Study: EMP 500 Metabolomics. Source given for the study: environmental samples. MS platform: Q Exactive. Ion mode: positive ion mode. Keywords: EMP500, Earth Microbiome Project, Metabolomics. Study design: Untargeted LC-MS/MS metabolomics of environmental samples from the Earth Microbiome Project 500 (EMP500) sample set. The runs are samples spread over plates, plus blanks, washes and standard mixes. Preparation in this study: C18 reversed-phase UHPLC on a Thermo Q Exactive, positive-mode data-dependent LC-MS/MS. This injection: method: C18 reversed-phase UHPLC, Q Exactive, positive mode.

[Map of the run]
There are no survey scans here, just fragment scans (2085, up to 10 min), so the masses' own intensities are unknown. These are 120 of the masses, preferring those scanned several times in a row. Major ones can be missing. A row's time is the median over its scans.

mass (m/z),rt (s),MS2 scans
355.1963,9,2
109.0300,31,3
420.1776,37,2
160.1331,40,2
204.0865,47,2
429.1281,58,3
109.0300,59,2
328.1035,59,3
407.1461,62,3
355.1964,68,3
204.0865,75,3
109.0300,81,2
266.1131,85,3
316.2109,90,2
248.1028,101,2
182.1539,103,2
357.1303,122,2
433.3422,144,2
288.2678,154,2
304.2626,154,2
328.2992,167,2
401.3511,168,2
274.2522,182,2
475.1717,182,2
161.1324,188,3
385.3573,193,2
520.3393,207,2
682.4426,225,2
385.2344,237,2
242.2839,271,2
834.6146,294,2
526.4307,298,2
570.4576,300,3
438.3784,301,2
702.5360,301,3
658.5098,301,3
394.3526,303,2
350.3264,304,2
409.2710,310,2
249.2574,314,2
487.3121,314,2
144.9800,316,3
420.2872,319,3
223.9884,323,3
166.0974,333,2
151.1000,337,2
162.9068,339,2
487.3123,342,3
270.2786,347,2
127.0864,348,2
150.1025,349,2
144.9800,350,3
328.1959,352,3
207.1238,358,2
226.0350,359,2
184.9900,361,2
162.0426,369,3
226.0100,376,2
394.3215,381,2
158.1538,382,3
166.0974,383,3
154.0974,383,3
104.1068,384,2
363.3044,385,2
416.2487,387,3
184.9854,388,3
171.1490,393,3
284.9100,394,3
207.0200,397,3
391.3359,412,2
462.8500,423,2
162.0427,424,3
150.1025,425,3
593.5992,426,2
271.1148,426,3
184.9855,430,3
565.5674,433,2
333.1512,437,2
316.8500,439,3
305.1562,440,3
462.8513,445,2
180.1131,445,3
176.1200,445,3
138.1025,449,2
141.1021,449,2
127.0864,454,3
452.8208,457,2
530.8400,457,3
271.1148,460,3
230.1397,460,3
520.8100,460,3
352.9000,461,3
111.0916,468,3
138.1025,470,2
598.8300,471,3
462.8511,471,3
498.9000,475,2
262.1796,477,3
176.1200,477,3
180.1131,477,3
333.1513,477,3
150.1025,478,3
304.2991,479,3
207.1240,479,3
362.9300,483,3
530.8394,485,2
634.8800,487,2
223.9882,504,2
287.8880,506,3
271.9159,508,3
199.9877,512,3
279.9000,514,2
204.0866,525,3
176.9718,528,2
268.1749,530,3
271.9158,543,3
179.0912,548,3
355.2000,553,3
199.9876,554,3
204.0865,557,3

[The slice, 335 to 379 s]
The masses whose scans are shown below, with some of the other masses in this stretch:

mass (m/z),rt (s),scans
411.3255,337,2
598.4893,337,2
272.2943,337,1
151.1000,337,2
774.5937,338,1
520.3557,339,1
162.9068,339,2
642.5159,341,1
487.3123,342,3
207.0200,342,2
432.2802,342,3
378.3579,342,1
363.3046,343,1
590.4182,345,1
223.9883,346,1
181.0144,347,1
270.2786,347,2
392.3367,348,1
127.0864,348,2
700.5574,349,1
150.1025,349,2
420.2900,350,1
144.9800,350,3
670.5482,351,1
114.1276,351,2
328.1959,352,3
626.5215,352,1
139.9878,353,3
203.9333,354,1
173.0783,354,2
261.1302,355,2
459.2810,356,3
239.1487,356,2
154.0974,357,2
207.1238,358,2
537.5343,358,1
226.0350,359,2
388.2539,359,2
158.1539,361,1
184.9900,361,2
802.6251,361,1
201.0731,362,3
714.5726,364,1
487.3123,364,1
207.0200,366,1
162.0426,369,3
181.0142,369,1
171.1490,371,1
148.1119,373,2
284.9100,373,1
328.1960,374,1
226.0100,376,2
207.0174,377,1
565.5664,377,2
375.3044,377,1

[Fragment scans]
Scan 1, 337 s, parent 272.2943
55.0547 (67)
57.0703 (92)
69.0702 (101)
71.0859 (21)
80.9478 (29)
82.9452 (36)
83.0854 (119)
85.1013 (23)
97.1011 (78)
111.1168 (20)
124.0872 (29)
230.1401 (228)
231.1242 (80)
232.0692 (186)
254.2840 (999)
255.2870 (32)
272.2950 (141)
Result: Tentatively the lipid SPB 17:0;O (C17H37NO, [M+H]+).
Fragment ions:
- 55.0547 = C4H7+
- 57.0703 = C4H9+
- 69.0702 = C5H9+
- 83.0854 = C6H11+
- 97.1011 = C7H13+
- 254.2840 = C17H36N+ loss of H2O
- 272.2950 = precursor

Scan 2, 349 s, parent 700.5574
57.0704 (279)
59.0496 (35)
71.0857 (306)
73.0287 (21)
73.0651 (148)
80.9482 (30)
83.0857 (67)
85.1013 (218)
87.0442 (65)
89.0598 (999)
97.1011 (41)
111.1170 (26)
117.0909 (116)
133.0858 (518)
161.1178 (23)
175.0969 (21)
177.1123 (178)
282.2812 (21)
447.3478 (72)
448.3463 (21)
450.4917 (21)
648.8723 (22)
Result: [M+NH4]+ of C36H74O11; a weak lead is CCCCCCCCCCCCCCCCOCCOCCOCCOCCOCCOCCOCCOCCOCCOCCO or something close to it. Class: Organooxygen compounds.
Fragment ions:
- 57.0704 = C4H9+
- 71.0857 = C5H11+
- 73.0651 = C4H9O+
- 83.0857 = C6H11+
- 85.1013 = C6H13+
- 87.0442 = C4H7O2+
- 89.0598 = C4H9O2+
- 97.1011 = C7H13+
- 117.0909 = C6H13O2+
- 133.0858 = C6H13O3+
- 177.1123 = C8H17O4+
Chance of each structure for C36H74O11 [M+NH4]+:
- CCCCCCCCCCCCCCCCOCCOCCOCCOCCOCCOCCOCCOCCOCCOCCO, p=0.40
- none of these, p=0.60

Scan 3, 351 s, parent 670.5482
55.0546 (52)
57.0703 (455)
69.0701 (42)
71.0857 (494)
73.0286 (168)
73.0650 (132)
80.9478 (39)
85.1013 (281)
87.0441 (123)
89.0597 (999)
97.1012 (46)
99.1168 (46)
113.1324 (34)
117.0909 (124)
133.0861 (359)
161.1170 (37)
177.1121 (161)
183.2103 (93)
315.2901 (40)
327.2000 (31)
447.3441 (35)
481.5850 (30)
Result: Likely formula C35H72O10 ([M+NH4]+, ion C35H76NO10+). Class: Organooxygen compounds.
Fragment ions:
- 55.0546 = C4H7+
- 57.0703 = C4H9+
- 69.0701 = C5H9+
- 71.0857 = C5H11+
- 73.0286 = C3H5O2+
- 73.0650 = C4H9O+
- 85.1013 = C6H13+
- 87.0441 = C4H7O2+
- 97.1012 = C7H13+
- 99.1168 = C7H15+
- 117.0909 = C6H13O2+
- 183.2103 = C13H27+
Chance of each structure for C35H72O10 [M+NH4]+:
- CCCCCCCCCCCCOCC(C)OCC(C)OCC(C)OCC(C)OCC(C)OCCOCCOCCOCCO, p=0.07
- CCCCCCCCCCCCOCCOCCOCCOCCOCCOCCOCCOCCOCCOCCCCC, p=0.07
- CCCCCCCCCCCCOCCOCCOCCOCCOC(C)COC(C)COC(C)COC(C)COC(C)CO, p=0.05
- CCCCCCCCCCCCOCCOCCOCCOCCOCCOCCOCCOCCOCCOCC(C)CC, p=0.05
- none of these, p=0.76

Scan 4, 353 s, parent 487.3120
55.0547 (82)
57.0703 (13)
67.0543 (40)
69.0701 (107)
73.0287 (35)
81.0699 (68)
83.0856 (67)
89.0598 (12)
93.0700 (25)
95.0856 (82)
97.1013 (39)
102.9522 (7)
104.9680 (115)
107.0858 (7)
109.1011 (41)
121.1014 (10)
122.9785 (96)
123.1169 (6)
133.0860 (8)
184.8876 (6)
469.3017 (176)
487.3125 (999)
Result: Neutral losses: H2O to 469.3017. Fragments with one fitting formula: 121.1014 C9H13+, 109.1011 C8H13+, 97.1013 C7H13+, 95.0856 C7H11+, 93.0700 C7H9+, 89.0598 C4H9O2+, 83.0856 C6H11+, 81.0699 C6H9+, 73.0287 C3H5O2+, 69.0701 C5H9+, 67.0543 C5H7+, 57.0703 C4H9+, 55.0547 C4H7+. No formula scored well. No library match.

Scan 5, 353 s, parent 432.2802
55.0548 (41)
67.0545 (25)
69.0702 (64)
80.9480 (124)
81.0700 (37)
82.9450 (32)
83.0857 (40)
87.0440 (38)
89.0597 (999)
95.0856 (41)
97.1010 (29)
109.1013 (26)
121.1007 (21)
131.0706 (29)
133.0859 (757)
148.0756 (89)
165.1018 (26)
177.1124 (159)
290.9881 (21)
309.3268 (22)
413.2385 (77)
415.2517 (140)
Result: Likely Nonaethylene glycol, OCCOCCOCCOCCOCCOCCOCCOCCOCCO (C18H38O10, [M+NH4]+). Class: Organooxygen compounds.
Fragment ions:
- 55.0548 = C4H7+
- 69.0702 = C5H9+
- 83.0857 = C6H11+
- 89.0597 = C4H9O2+ from *CCOCCO
- 95.0856 = C7H11+
- 133.0859 = C6H13O3+ from *CCOCCOCCO
- 177.1124 = C8H17O4+ from *CCOCCOCCOCCO
- 415.2517 = C18H39O10+ loss of NH3
Chance of each structure for C18H38O10 [M+NH4]+:
- Nonaethylene glycol, OCCOCCOCCOCCOCCOCCOCCOCCOCCO, p=0.85
- none of these, p=0.15

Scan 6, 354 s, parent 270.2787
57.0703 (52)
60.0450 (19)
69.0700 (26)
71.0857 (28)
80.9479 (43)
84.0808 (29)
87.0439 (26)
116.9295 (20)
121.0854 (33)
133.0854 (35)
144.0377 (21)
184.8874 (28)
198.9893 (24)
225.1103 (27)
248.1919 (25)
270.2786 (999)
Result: Ion formula probably C17H36NO+.

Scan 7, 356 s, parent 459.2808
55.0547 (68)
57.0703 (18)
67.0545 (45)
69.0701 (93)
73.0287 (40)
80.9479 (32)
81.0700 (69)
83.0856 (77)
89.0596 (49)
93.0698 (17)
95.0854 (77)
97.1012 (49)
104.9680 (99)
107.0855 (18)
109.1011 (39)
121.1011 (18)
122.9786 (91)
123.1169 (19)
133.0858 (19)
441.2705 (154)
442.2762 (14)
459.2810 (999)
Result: Likely decaethylene glycol, OCCOCCOCCOCCOCCOCCOCCOCCOCCOCCO (C20H42O11, [M+H]+). Class: Organooxygen compounds. This scan alone may not settle the call.
Fragment ions:
- 55.0547 = C4H7+
- 57.0703 = C4H9+
- 67.0545 = C5H7+
- 69.0701 = C5H9+
- 73.0287 = C3H5O2+
- 81.0700 = C6H9+
- 83.0856 = C6H11+
- 89.0596 = C4H9O2+ from *CCOCCO
- 93.0698 = C7H9+
- 95.0854 = C7H11+
- 97.1012 = C7H13+
- 107.0855 = C8H11+
- 109.1011 = C8H13+
- 121.1011 = C9H13+
- 123.1169 = C9H15+
- 133.0858 = C6H13O3+ from *CCOCCOCCO
- 441.2705 = C20H41O10+ loss of H2O
- 459.2810 = precursor
Chance of each structure for C20H42O11 [M+H]+:
- decaethylene glycol, OCCOCCOCCOCCOCCOCCOCCOCCOCCOCCO, p=0.80
- none of these, p=0.20

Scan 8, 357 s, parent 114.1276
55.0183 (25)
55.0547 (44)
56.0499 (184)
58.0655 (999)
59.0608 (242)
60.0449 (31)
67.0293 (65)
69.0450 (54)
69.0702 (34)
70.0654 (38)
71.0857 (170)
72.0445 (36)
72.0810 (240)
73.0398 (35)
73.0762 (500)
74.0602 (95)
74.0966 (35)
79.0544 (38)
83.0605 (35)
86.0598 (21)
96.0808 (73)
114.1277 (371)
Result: Likely formula C7H15N ([M+H]+, ion C7H16N+).
Fragment ions:
- 55.0547 = C4H7+ loss of C3H9N
- 56.0499 = C3H6N+ loss of C4H10
- 58.0655 = C3H8N+ loss of C4H8
- 71.0857 = C5H11+ loss of C2H5N
- 72.0810 = C4H10N+ loss of C3H6
- 114.1277 = precursor
Chance of each structure for C7H15N [M+H]+:
- N-ethenyl-3-methylbutan-1-amine, C=CNCCC(C)C, p=0.06
- 1-(3-methylbutyl)aziridine, CC(C)CCN1CC1, p=0.05
- none of these, p=0.89

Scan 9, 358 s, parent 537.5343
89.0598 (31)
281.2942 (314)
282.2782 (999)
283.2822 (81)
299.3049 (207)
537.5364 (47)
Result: [M+H]+ of C34H68N2O2; a weak lead is N-[2-(hexadecanoylamino)ethyl]hexadecanamide, CCCCCCCCCCCCCCCC(=O)NCCNC(=O)CCCCCCCCCCCCCCC or something close to it.
Fragment ions:
- 281.2942 = C18H37N2+
- 282.2782 = C18H36NO+
- 299.3049 = C18H39N2O+
- 537.5364 = precursor

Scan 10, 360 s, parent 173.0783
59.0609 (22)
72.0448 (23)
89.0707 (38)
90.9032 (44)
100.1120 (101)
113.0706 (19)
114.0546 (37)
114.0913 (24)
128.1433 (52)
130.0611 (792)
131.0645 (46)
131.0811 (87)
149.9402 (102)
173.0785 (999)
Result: Ion formula probably C6H14NaO4+. This ion alone may not settle the call.

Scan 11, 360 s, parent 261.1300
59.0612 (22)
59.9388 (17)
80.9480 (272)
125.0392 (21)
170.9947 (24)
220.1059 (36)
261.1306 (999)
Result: The ion is C10H22NaO6+. This ion alone may not settle the call.

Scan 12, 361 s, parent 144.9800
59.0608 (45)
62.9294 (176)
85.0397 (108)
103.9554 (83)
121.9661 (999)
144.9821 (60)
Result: Reads as inorganic or metal-containing ion. This scan alone may not settle the call.

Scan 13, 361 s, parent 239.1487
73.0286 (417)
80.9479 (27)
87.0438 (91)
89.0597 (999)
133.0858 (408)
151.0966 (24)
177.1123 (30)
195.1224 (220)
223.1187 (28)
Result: Likely pentaethylene glycol, OCCOCCOCCOCCOCCO (C10H22O6, [M+H]+). Class: Organooxygen compounds.
Fragment ions:
- 73.0286 = C3H5O2+
- 87.0438 = C4H7O2+
- 89.0597 = C4H9O2+ from *CCOCCO
- 133.0858 = C6H13O3+ from *CCOCCOCCO
- 195.1224 = C8H19O5+ loss of C2H4O
Chance of each structure for C10H22O6 [M+H]+:
- pentaethylene glycol, OCCOCCOCCOCCOCCO, p=0.88
- none of these, p=0.12

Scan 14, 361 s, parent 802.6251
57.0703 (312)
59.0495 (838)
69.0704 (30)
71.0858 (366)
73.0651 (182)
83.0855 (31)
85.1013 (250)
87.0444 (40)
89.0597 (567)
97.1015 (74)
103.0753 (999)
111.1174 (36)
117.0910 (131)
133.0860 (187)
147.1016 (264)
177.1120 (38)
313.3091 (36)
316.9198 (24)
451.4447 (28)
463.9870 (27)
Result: [M+NH4]+ of C41H84O13; a weak lead is CCCCCCCCCCCCCCCCOCCOCCOCCOCCOCCOCCOCCOCCOCCOCCOCCOCCOC or something close to it.
Fragment ions:
- 57.0703 = C4H9+
- 59.0495 = C3H7O+
- 71.0858 = C5H11+
- 73.0651 = C4H9O+
- 85.1013 = C6H13+
- 89.0597 = C4H9O2+
- 97.1015 = C7H13+
- 103.0753 = C5H11O2+
- 117.0910 = C6H13O2+
- 133.0860 = C6H13O3+
- 147.1016 = C7H15O3+
Chance of each structure for C41H84O13 [M+NH4]+:
- CCCCCCCCCCCCCCCCOCCOCCOCCOCCOCCOCCOCCOCCOCCOCCOCCOCCOC, p=0.43
- none of these, p=0.57

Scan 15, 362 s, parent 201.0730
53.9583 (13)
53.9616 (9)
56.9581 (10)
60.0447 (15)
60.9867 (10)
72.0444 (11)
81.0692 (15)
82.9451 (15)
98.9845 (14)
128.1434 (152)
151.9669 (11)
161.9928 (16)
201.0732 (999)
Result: Ion formula probably C7H14NaO5+. This ion alone may not settle the call.

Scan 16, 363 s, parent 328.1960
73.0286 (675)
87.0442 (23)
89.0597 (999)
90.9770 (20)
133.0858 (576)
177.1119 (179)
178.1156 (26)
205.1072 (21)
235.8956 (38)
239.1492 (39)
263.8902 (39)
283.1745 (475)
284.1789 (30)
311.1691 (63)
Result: Likely O=COCCOCCOCCOCCOCCOCCO (C13H26O8, [M+NH4]+). Class: Carboxylic acids and derivatives.
Fragment ions:
- 73.0286 = C3H5O2+
- 89.0597 = C4H9O2+ from *CCOCCO
- 133.0858 = C6H13O3+ from *CCOCCOCCO
- 177.1119 = C8H17O4+ from *CCOCCOCCOCCO
- 283.1745 = C12H27O7+ loss of CH3NO
- 311.1691 = C13H27O8+ loss of NH3
Chance of each structure for C13H26O8 [M+NH4]+:
- O=COCCOCCOCCOCCOCCOCCO, p=0.75
- none of these, p=0.25

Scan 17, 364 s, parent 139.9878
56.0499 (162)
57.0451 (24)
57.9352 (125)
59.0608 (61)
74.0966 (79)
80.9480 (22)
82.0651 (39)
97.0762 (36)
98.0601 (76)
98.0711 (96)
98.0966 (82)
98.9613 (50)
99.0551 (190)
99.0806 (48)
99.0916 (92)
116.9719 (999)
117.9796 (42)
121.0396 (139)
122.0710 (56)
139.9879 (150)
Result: Probably not a sample metabolite as such: nickel adduct ion, NiC4H6N2+.

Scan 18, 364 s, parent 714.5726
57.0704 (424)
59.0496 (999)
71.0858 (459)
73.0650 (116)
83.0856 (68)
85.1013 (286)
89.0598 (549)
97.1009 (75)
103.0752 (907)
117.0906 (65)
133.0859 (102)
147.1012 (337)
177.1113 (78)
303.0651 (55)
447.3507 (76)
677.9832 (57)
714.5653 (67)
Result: Likely formula C37H76O11 ([M+NH4]+, ion C37H80NO11+). Class: Organooxygen compounds.
Fragment ions:
- 57.0704 = C4H9+
- 59.0496 = C3H7O+
- 71.0858 = C5H11+
- 73.0650 = C4H9O+
- 83.0856 = C6H11+
- 85.1013 = C6H13+
- 97.1009 = C7H13+
- 103.0752 = C5H11O2+
- 117.0906 = C6H13O2+
- 147.1012 = C7H15O3+
- 714.5653 = precursor

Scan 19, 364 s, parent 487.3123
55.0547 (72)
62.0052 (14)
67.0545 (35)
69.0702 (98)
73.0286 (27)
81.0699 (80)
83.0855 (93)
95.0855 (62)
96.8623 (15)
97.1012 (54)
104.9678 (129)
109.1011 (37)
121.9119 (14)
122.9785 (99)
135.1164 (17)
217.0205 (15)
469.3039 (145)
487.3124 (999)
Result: Neutral losses: H2O to 469.3039. Fragments with one fitting formula: 135.1164 C10H15+, 109.1011 C8H13+, 97.1012 C7H13+, 95.0855 C7H11+, 83.0855 C6H11+, 81.0699 C6H9+, 73.0286 C3H5O2+, 69.0702 C5H9+, 67.0545 C5H7+, 55.0547 C4H7+. No formula scored well. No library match.

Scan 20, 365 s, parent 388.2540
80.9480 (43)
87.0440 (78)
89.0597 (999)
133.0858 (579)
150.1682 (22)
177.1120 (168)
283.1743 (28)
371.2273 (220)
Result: Likely Octaethylene glycol, OCCOCCOCCOCCOCCOCCOCCOCCO (C16H34O9, [M+NH4]+).
Fragment ions:
- 87.0440 = C4H7O2+
- 89.0597 = C4H9O2+ from *CCOCCO
- 133.0858 = C6H13O3+ from *CCOCCOCCO
- 177.1120 = C8H17O4+ from *CCOCCOCCOCCO
- 371.2273 = C16H35O9+ loss of NH3
Chance of each structure for C16H34O9 [M+NH4]+:
- Octaethylene glycol, OCCOCCOCCOCCOCCOCCOCCOCCO, p=0.78
- none of these, p=0.22

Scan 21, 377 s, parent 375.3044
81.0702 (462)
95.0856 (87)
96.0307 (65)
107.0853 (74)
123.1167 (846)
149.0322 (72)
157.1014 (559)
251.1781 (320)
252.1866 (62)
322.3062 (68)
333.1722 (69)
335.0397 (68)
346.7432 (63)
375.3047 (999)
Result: Ion formula probably C28H39+. This scan alone may not settle the call.
Fragment ions:
- 81.0702 = C6H9+
- 95.0856 = C7H11+
- 107.0853 = C8H11+
- 123.1167 = C9H15+
- 157.1014 = C12H13+
- 251.1781 = C19H23+ loss of C9H16
- 375.3047 = precursor

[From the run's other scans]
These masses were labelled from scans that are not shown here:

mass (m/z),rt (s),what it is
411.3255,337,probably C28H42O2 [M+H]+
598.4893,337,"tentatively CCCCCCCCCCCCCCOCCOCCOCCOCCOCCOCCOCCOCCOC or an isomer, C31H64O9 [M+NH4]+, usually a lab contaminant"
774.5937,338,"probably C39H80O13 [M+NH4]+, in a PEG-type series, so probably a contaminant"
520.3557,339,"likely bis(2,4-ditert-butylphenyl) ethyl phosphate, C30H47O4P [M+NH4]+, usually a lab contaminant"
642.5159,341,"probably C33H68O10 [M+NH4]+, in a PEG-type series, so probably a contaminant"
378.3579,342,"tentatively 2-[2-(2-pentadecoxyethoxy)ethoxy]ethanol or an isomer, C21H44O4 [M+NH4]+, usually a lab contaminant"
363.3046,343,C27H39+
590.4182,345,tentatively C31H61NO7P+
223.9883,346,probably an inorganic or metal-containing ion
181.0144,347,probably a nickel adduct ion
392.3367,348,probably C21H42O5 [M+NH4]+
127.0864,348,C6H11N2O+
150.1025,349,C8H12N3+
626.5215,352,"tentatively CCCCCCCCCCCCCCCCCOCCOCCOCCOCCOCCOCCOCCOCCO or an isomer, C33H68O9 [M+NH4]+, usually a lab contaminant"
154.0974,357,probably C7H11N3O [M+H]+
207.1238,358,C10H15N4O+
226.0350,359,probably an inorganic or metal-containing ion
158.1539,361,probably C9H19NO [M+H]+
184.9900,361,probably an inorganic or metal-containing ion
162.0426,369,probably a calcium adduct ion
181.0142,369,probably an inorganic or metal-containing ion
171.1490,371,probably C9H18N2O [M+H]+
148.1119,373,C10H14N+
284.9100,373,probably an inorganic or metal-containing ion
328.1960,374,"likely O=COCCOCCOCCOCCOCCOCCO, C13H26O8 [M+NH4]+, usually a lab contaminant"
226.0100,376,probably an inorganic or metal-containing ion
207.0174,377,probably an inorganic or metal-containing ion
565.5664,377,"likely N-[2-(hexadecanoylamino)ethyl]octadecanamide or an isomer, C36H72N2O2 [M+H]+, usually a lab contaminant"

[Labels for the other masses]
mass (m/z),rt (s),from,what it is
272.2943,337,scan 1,"tentatively SPB 17:0;O, C17H37NO [M+H]+"
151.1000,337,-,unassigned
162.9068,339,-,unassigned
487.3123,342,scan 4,unassigned
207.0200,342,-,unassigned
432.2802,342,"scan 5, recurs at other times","likely Nonaethylene glycol, C18H38O10 [M+NH4]+, usually a lab contaminant (perhaps background, or a peak's tail)"
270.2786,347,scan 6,tentatively C17H36NO+
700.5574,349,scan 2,"tentatively CCCCCCCCCCCCCCCCOCCOCCOCCOCCOCCOCCOCCOCCOCCOCCO or an isomer, C36H74O11 [M+NH4]+, usually a lab contaminant"
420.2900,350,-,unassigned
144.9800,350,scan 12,probably an inorganic or metal-containing ion
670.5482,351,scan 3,probably C35H72O10 [M+NH4]+
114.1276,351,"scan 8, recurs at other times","probably C7H15N [M+H]+ (perhaps background, or a peak's tail)"
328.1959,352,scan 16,"likely O=COCCOCCOCCOCCOCCOCCO, C13H26O8 [M+NH4]+, usually a lab contaminant"
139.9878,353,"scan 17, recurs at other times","probably a nickel adduct ion (perhaps background, or a peak's tail)"
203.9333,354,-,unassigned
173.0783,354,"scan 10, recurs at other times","tentatively C6H14NaO4+ (perhaps background, or a peak's tail)"
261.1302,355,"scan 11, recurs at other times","probably C10H22NaO6+ (perhaps background, or a peak's tail)"
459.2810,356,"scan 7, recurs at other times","likely decaethylene glycol, C20H42O11 [M+H]+, usually a lab contaminant (perhaps background, or a peak's tail)"
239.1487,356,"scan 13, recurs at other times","likely pentaethylene glycol, C10H22O6 [M+H]+, usually a lab contaminant (perhaps background, or a peak's tail)"
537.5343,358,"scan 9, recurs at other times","tentatively N-[2-(hexadecanoylamino)ethyl]hexadecanamide or an isomer, C34H68N2O2 [M+H]+, usually a lab contaminant (perhaps background, or a peak's tail)"
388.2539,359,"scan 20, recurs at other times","likely Octaethylene glycol, C16H34O9 [M+NH4]+, usually a lab contaminant (perhaps background, or a peak's tail)"
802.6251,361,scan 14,"tentatively CCCCCCCCCCCCCCCCOCCOCCOCCOCCOCCOCCOCCOCCOCCOCCOCCOCCOC or an isomer, C41H84O13 [M+NH4]+, usually a lab contaminant"
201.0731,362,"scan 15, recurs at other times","tentatively C7H14NaO5+ (perhaps background, or a peak's tail)"
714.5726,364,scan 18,probably C37H76O11 [M+NH4]+
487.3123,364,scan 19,unassigned
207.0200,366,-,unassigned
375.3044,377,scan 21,tentatively C28H39+